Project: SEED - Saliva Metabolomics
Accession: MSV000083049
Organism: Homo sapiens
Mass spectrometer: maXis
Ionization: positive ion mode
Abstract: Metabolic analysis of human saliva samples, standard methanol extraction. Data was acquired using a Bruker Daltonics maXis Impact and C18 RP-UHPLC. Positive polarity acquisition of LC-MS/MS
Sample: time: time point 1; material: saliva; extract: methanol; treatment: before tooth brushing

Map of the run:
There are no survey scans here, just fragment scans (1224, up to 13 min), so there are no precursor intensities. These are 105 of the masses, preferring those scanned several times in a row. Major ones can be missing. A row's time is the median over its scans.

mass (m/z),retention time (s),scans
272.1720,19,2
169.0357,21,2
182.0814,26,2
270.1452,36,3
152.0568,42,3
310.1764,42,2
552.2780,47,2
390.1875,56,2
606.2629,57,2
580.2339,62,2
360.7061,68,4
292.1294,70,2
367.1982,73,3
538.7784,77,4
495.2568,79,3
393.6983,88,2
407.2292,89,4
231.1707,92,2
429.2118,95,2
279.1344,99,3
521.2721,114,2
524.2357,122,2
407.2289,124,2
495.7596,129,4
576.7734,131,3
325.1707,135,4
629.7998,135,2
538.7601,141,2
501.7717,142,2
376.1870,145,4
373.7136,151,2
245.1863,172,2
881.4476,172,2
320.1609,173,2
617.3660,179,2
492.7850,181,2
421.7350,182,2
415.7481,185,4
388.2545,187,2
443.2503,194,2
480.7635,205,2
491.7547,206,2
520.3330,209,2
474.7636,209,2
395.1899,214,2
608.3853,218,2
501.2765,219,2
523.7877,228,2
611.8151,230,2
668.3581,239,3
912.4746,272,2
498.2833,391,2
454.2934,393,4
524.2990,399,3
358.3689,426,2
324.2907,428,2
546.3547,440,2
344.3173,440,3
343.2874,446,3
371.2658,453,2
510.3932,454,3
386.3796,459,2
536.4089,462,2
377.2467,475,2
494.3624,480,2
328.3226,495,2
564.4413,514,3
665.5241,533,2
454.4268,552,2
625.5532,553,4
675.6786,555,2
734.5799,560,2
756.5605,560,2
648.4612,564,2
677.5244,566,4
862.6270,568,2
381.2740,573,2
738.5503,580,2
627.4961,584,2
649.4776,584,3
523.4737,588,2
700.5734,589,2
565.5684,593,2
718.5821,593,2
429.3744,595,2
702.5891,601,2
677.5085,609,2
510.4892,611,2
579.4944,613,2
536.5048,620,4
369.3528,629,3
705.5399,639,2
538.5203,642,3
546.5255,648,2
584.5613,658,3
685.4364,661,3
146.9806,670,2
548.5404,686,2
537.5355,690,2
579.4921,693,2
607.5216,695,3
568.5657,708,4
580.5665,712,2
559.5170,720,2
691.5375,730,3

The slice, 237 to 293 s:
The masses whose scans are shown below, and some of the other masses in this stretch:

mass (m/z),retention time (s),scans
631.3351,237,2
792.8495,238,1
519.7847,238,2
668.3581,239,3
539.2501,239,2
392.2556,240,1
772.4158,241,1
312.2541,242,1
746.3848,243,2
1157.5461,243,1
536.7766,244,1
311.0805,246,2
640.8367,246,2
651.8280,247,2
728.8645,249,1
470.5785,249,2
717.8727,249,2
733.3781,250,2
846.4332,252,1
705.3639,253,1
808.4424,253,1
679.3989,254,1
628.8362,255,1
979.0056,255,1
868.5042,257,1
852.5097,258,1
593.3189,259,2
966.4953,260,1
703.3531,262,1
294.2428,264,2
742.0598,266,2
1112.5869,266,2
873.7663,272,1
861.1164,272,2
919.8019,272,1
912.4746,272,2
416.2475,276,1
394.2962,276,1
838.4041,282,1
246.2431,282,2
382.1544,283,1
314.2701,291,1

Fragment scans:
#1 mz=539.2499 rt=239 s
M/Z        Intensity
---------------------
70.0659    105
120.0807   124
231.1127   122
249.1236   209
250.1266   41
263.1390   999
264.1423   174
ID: Ion formula C28H35N4O7+; adduct and structure open.
Peaks:
- 70.0659 C4H8N+
- 120.0807 C8H10N+
- 231.1127 C13H15N2O2+
- 249.1236 C13H17N2O3+
- 263.1390 C14H19N2O3+

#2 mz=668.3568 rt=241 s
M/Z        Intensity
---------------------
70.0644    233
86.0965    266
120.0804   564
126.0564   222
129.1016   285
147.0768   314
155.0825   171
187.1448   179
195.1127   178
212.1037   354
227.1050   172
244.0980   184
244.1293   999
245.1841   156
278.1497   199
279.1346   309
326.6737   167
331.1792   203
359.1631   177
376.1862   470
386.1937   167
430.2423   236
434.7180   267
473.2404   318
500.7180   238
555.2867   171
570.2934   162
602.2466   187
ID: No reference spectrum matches. Formula: undetermined. Fragments with one fitting formula: 155.0825 C7H11N2O2+, 147.0768 C5H11N2O3+, 86.0965 C5H12N+. Often a marker: 86.0965 (leucine or isoleucine immonium); isomers are possible.

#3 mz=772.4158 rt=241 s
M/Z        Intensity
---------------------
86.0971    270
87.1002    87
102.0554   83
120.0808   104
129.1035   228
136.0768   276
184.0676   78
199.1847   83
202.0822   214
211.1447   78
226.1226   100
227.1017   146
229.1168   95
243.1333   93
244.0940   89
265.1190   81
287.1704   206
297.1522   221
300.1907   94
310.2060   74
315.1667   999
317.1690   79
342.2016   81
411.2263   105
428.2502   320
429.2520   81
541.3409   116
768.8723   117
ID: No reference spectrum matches. Formula: undetermined. Fragments with one fitting formula: 136.0768 C8H10NO+, 120.0808 C8H10N+, 102.0554 C4H8NO2+, 86.0971 C5H12N+. Often a marker: 136.0768 (tyrosine immonium), 86.0971 (leucine or isoleucine immonium); isomers are possible.

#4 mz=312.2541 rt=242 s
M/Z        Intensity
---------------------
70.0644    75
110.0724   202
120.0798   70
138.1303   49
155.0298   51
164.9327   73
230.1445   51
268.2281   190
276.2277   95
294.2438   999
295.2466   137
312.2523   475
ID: Ion formula C18H34NO3+; adduct and structure open.
Peaks:
- 70.0644 C4H8N+
- 268.2281 C16H30NO2+ loss of C2H4O
- 294.2438 C18H32NO2+ loss of H2O
- 312.2523 C18H34NO3+ (precursor)

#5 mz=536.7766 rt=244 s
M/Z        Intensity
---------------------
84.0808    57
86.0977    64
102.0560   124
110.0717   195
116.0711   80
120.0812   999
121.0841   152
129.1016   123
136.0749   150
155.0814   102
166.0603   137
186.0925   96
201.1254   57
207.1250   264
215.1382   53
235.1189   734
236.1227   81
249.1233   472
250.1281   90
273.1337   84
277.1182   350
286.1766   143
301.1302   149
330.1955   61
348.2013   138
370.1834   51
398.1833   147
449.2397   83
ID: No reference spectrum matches. Formula: undetermined. Fragments with one fitting formula: 120.0812 C8H10N+, 116.0711 C5H10NO2+, 110.0717 C5H8N3+, 102.0560 C4H8NO2+, 84.0808 C5H10N+. Often a marker: 120.0812 (phenylalanine immonium), 110.0717 (histidine immonium); isomers are possible.

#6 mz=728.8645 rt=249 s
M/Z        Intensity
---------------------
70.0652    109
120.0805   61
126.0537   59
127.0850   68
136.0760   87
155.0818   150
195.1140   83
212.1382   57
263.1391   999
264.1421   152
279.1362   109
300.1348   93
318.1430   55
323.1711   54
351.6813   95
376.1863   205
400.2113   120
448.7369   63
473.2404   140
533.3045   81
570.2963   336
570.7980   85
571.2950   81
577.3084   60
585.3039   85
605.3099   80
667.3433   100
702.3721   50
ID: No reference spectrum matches. Formula: undetermined. Fragments with one fitting formula: 136.0760 C8H10NO+, 120.0805 C8H10N+, 70.0652 C4H8N+.

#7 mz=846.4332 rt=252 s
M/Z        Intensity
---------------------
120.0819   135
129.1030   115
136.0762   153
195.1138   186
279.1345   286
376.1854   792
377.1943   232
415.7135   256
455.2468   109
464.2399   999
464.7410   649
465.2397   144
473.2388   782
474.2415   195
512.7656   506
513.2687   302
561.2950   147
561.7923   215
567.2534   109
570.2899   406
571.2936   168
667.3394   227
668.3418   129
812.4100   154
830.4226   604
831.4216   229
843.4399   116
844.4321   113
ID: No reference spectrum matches. Formula: undetermined. Fragments with one fitting formula: 136.0762 C8H10NO+, 129.1030 C6H13N2O+. Often a marker: 136.0762 (tyrosine immonium); isomers are possible.

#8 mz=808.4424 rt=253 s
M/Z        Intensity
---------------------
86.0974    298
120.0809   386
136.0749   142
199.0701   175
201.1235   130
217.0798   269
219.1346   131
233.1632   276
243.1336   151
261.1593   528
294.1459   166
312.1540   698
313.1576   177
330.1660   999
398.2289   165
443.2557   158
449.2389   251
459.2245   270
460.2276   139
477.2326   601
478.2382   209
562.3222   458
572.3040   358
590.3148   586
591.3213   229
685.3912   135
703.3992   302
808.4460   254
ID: Likely formula C38H61N7O12 ([M+H]+, ion C38H62N7O12+).
Peaks:
- 86.0974 C5H12N+
- 120.0809 C8H10N+
- 136.0749 C6H8N4+•
- 201.1235 C9H17N2O3+
- 219.1346 C9H19N2O4+
- 243.1336 C9H17N5O3+•
- 261.1593 C13H19N5O+•
- 398.2289 C19H32N3O6+
- 460.2276 C15H34N5O11+
- 703.3992 C32H57N5O12+•
- 808.4460 C38H62N7O12+ (precursor)

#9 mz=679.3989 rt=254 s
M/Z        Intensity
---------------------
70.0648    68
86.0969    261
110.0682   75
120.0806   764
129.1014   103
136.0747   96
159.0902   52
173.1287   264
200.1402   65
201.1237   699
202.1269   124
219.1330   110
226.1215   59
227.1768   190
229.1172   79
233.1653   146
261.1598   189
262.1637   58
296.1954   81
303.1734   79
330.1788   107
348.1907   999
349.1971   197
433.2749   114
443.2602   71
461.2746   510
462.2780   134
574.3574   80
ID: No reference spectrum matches. Formula: undetermined. Fragments with one fitting formula: 120.0806 C8H10N+, 86.0969 C5H12N+, 70.0648 C4H8N+. Often a marker: 120.0806 (phenylalanine immonium), 86.0969 (leucine or isoleucine immonium); isomers are possible.

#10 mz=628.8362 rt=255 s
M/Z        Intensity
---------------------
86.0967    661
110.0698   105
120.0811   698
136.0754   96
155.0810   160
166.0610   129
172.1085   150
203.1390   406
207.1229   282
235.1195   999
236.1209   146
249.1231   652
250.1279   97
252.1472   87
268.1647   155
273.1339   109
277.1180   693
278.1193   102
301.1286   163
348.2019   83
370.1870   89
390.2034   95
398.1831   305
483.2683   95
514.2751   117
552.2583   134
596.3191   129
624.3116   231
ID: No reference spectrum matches. Formula: undetermined. Fragments with one fitting formula: 172.1085 C7H14N3O2+, 166.0610 C7H8N3O2+, 120.0811 C8H10N+, 86.0967 C5H12N+. Often a marker: 120.0811 (phenylalanine immonium), 86.0967 (leucine or isoleucine immonium); isomers are possible.

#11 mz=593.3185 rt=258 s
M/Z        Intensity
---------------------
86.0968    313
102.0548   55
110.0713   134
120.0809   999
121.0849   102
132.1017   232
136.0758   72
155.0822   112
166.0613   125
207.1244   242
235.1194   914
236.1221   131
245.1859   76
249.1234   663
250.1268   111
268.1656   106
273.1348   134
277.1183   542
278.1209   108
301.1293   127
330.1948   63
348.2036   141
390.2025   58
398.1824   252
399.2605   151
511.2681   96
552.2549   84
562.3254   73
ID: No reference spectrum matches. Formula: undetermined. Fragments with one fitting formula: 155.0822 C7H11N2O2+, 120.0809 C8H10N+, 110.0713 C5H8N3+, 102.0548 C4H8NO2+, 86.0968 C5H12N+. Often a marker: 120.0809 (phenylalanine immonium), 86.0968 (leucine or isoleucine immonium); isomers are possible.

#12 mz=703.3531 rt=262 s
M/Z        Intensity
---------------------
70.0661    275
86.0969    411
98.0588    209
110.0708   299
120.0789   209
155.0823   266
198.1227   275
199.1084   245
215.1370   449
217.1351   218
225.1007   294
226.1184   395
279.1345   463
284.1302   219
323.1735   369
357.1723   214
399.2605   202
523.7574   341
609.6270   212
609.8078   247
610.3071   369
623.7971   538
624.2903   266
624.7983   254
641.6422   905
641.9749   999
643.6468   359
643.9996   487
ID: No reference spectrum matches. Formula: undetermined. Fragments with one fitting formula: 155.0823 C7H11N2O2+, 86.0969 C5H12N+, 70.0661 C4H8N+. Often a marker: 86.0969 (leucine or isoleucine immonium), 70.0661 (proline immonium); isomers are possible.

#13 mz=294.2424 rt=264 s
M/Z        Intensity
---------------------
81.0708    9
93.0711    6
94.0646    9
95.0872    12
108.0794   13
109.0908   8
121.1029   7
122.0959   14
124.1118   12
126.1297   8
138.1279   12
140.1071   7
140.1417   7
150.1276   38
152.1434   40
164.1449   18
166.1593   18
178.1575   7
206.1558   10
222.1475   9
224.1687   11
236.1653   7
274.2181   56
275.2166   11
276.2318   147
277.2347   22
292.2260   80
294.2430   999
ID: Ion formula probably C18H32NO2+.

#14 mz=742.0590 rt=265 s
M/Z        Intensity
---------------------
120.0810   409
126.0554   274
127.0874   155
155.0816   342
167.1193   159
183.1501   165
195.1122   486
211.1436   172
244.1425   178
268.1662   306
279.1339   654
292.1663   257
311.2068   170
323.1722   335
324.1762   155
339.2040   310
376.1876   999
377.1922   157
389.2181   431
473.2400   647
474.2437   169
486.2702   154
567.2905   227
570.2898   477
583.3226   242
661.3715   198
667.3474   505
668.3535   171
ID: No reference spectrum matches. Formula: undetermined. Fragments with one fitting formula: 127.0874 C6H11N2O+, 126.0554 C6H8NO2+, 120.0810 C8H10N+. Often a marker: 120.0810 (phenylalanine immonium); isomers are possible.

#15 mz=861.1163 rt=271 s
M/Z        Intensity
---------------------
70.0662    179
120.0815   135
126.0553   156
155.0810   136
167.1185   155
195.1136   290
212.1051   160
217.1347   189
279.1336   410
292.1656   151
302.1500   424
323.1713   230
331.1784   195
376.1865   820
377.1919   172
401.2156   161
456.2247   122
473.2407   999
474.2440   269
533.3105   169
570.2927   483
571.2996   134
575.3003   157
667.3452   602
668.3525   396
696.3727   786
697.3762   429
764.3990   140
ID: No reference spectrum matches. Formula: undetermined. Fragments with one fitting formula: 167.1185 C9H15N2O+, 126.0553 C6H8NO2+, 120.0815 C8H10N+.

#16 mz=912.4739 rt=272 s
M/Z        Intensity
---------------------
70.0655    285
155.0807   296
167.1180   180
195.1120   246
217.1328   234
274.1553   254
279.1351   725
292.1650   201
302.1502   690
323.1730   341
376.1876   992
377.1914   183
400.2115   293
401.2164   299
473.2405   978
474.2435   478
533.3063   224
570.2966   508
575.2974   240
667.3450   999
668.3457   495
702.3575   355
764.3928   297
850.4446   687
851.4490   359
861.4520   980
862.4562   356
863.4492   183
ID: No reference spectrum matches. Formula: undetermined. Fragments with one fitting formula: 70.0655 C4H8N+. Often a marker: 70.0655 (proline immonium); isomers are possible.

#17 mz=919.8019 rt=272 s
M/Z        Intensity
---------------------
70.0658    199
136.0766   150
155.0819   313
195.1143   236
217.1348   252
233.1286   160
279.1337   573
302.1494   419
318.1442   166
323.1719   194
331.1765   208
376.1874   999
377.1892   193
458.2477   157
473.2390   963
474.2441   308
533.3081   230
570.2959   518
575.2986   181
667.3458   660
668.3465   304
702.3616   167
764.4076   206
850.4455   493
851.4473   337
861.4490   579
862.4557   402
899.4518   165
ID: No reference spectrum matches. Formula: undetermined. Fragments with one fitting formula: 155.0819 C7H11N2O2+, 136.0766 C8H10NO+, 70.0658 C4H8N+. Often a marker: 70.0658 (proline immonium); isomers are possible.

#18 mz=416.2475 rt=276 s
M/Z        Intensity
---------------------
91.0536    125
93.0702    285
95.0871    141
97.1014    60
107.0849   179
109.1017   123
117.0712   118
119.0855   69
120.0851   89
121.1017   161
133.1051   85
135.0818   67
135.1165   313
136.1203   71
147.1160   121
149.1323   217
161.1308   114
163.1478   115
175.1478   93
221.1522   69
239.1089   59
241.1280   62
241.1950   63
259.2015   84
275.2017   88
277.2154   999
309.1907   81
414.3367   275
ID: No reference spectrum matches. Formula: undetermined. Fragments with one fitting formula: 149.1323 C11H17+, 121.1017 C9H13+, 119.0855 C9H11+, 109.1017 C8H13+, 97.1014 C7H13+, 93.0702 C7H9+.

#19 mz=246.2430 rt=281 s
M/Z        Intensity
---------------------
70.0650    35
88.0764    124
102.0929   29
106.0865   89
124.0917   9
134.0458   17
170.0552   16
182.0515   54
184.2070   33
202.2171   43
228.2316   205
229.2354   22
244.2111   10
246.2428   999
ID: Ion formula C14H32NO2+; adduct and structure open.
Possible structures (probability):
- 2-[decyl(2-hydroxyethyl)amino]ethanol, CCCCCCCCCCN(CCO)CCO as [M+H]+, p=0.43
- Myristic acid, CCCCCCCCCCCCCC(=O)O as [M+NH4]+, p=0.12
- none of these, p=0.45
Peaks:
- 70.0650 C4H8N+
- 88.0764 C4H10NO+
- 106.0865 C4H12NO2+
- 184.2070 C12H26N+ loss of C2H6O2
- 202.2171 C12H28NO+ loss of C2H4O
- 246.2428 C14H32NO2+ (precursor)

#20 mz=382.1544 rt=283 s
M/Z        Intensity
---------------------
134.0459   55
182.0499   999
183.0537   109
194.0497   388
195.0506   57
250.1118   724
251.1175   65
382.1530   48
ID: Likely CSc1nc(NCC=C(C)C)c2ncn(C3OC(CO)C(O)C3O)c2n1 (C16H23N5O4S, [M+H]+). Likely class: Purine nucleosides.
Possible structures for C16H23N5O4S [M+H]+ (probability):
- CSc1nc(NCC=C(C)C)c2ncn(C3OC(CO)C(O)C3O)c2n1, p=0.74
- none of these, p=0.26
Peaks:
- 182.0499 C6H8N5S+
- 250.1118 C10H20NO4S+
- 382.1530 C16H24N5O4S+ (precursor)

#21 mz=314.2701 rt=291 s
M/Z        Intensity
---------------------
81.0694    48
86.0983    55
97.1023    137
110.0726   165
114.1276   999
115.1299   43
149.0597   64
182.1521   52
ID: Likely formula C18H35NO3 ([M+H]+, ion C18H36NO3+).
Possible structures for C18H35NO3 [M+H]+ (probability):
- CCCCCCCCCC(=O)NC(CCCCCC)C(=O)O (in silico), p=0.15
- none of these, p=0.85
Peaks:
- 81.0694 C6H9+
- 97.1023 C7H13+
- 114.1276 C7H16N+

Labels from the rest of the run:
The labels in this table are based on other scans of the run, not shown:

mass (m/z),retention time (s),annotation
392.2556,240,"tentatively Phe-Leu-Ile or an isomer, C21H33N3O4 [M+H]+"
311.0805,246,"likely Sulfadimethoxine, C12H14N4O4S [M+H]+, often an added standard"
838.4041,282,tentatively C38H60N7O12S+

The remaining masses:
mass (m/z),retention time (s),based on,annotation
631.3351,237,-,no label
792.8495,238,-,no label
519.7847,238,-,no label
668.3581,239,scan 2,no label
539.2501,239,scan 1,C28H35N4O7+
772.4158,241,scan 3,no label
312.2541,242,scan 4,C18H34NO3+
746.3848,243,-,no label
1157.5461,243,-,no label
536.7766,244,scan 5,no label
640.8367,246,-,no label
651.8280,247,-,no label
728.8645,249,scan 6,no label
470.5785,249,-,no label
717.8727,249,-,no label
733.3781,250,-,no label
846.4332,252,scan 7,no label
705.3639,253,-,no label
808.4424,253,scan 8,probably C38H61N7O12 [M+H]+
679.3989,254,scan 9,no label
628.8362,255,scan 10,no label
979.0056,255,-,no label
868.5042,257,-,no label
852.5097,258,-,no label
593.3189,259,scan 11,no label
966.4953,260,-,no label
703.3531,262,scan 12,no label
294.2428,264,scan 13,tentatively C18H32NO2+
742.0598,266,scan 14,no label
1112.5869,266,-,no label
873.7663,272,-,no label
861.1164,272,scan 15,no label
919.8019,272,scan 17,no label
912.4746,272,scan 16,no label
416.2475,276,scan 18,no label
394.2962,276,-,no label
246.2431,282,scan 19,C14H32NO2+
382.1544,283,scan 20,"likely CSc1nc(NCC=C(C)C)c2ncn(C3OC(CO)C(O)C3O)c2n1, C16H23N5O4S [M+H]+"
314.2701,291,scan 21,probably C18H35NO3 [M+H]+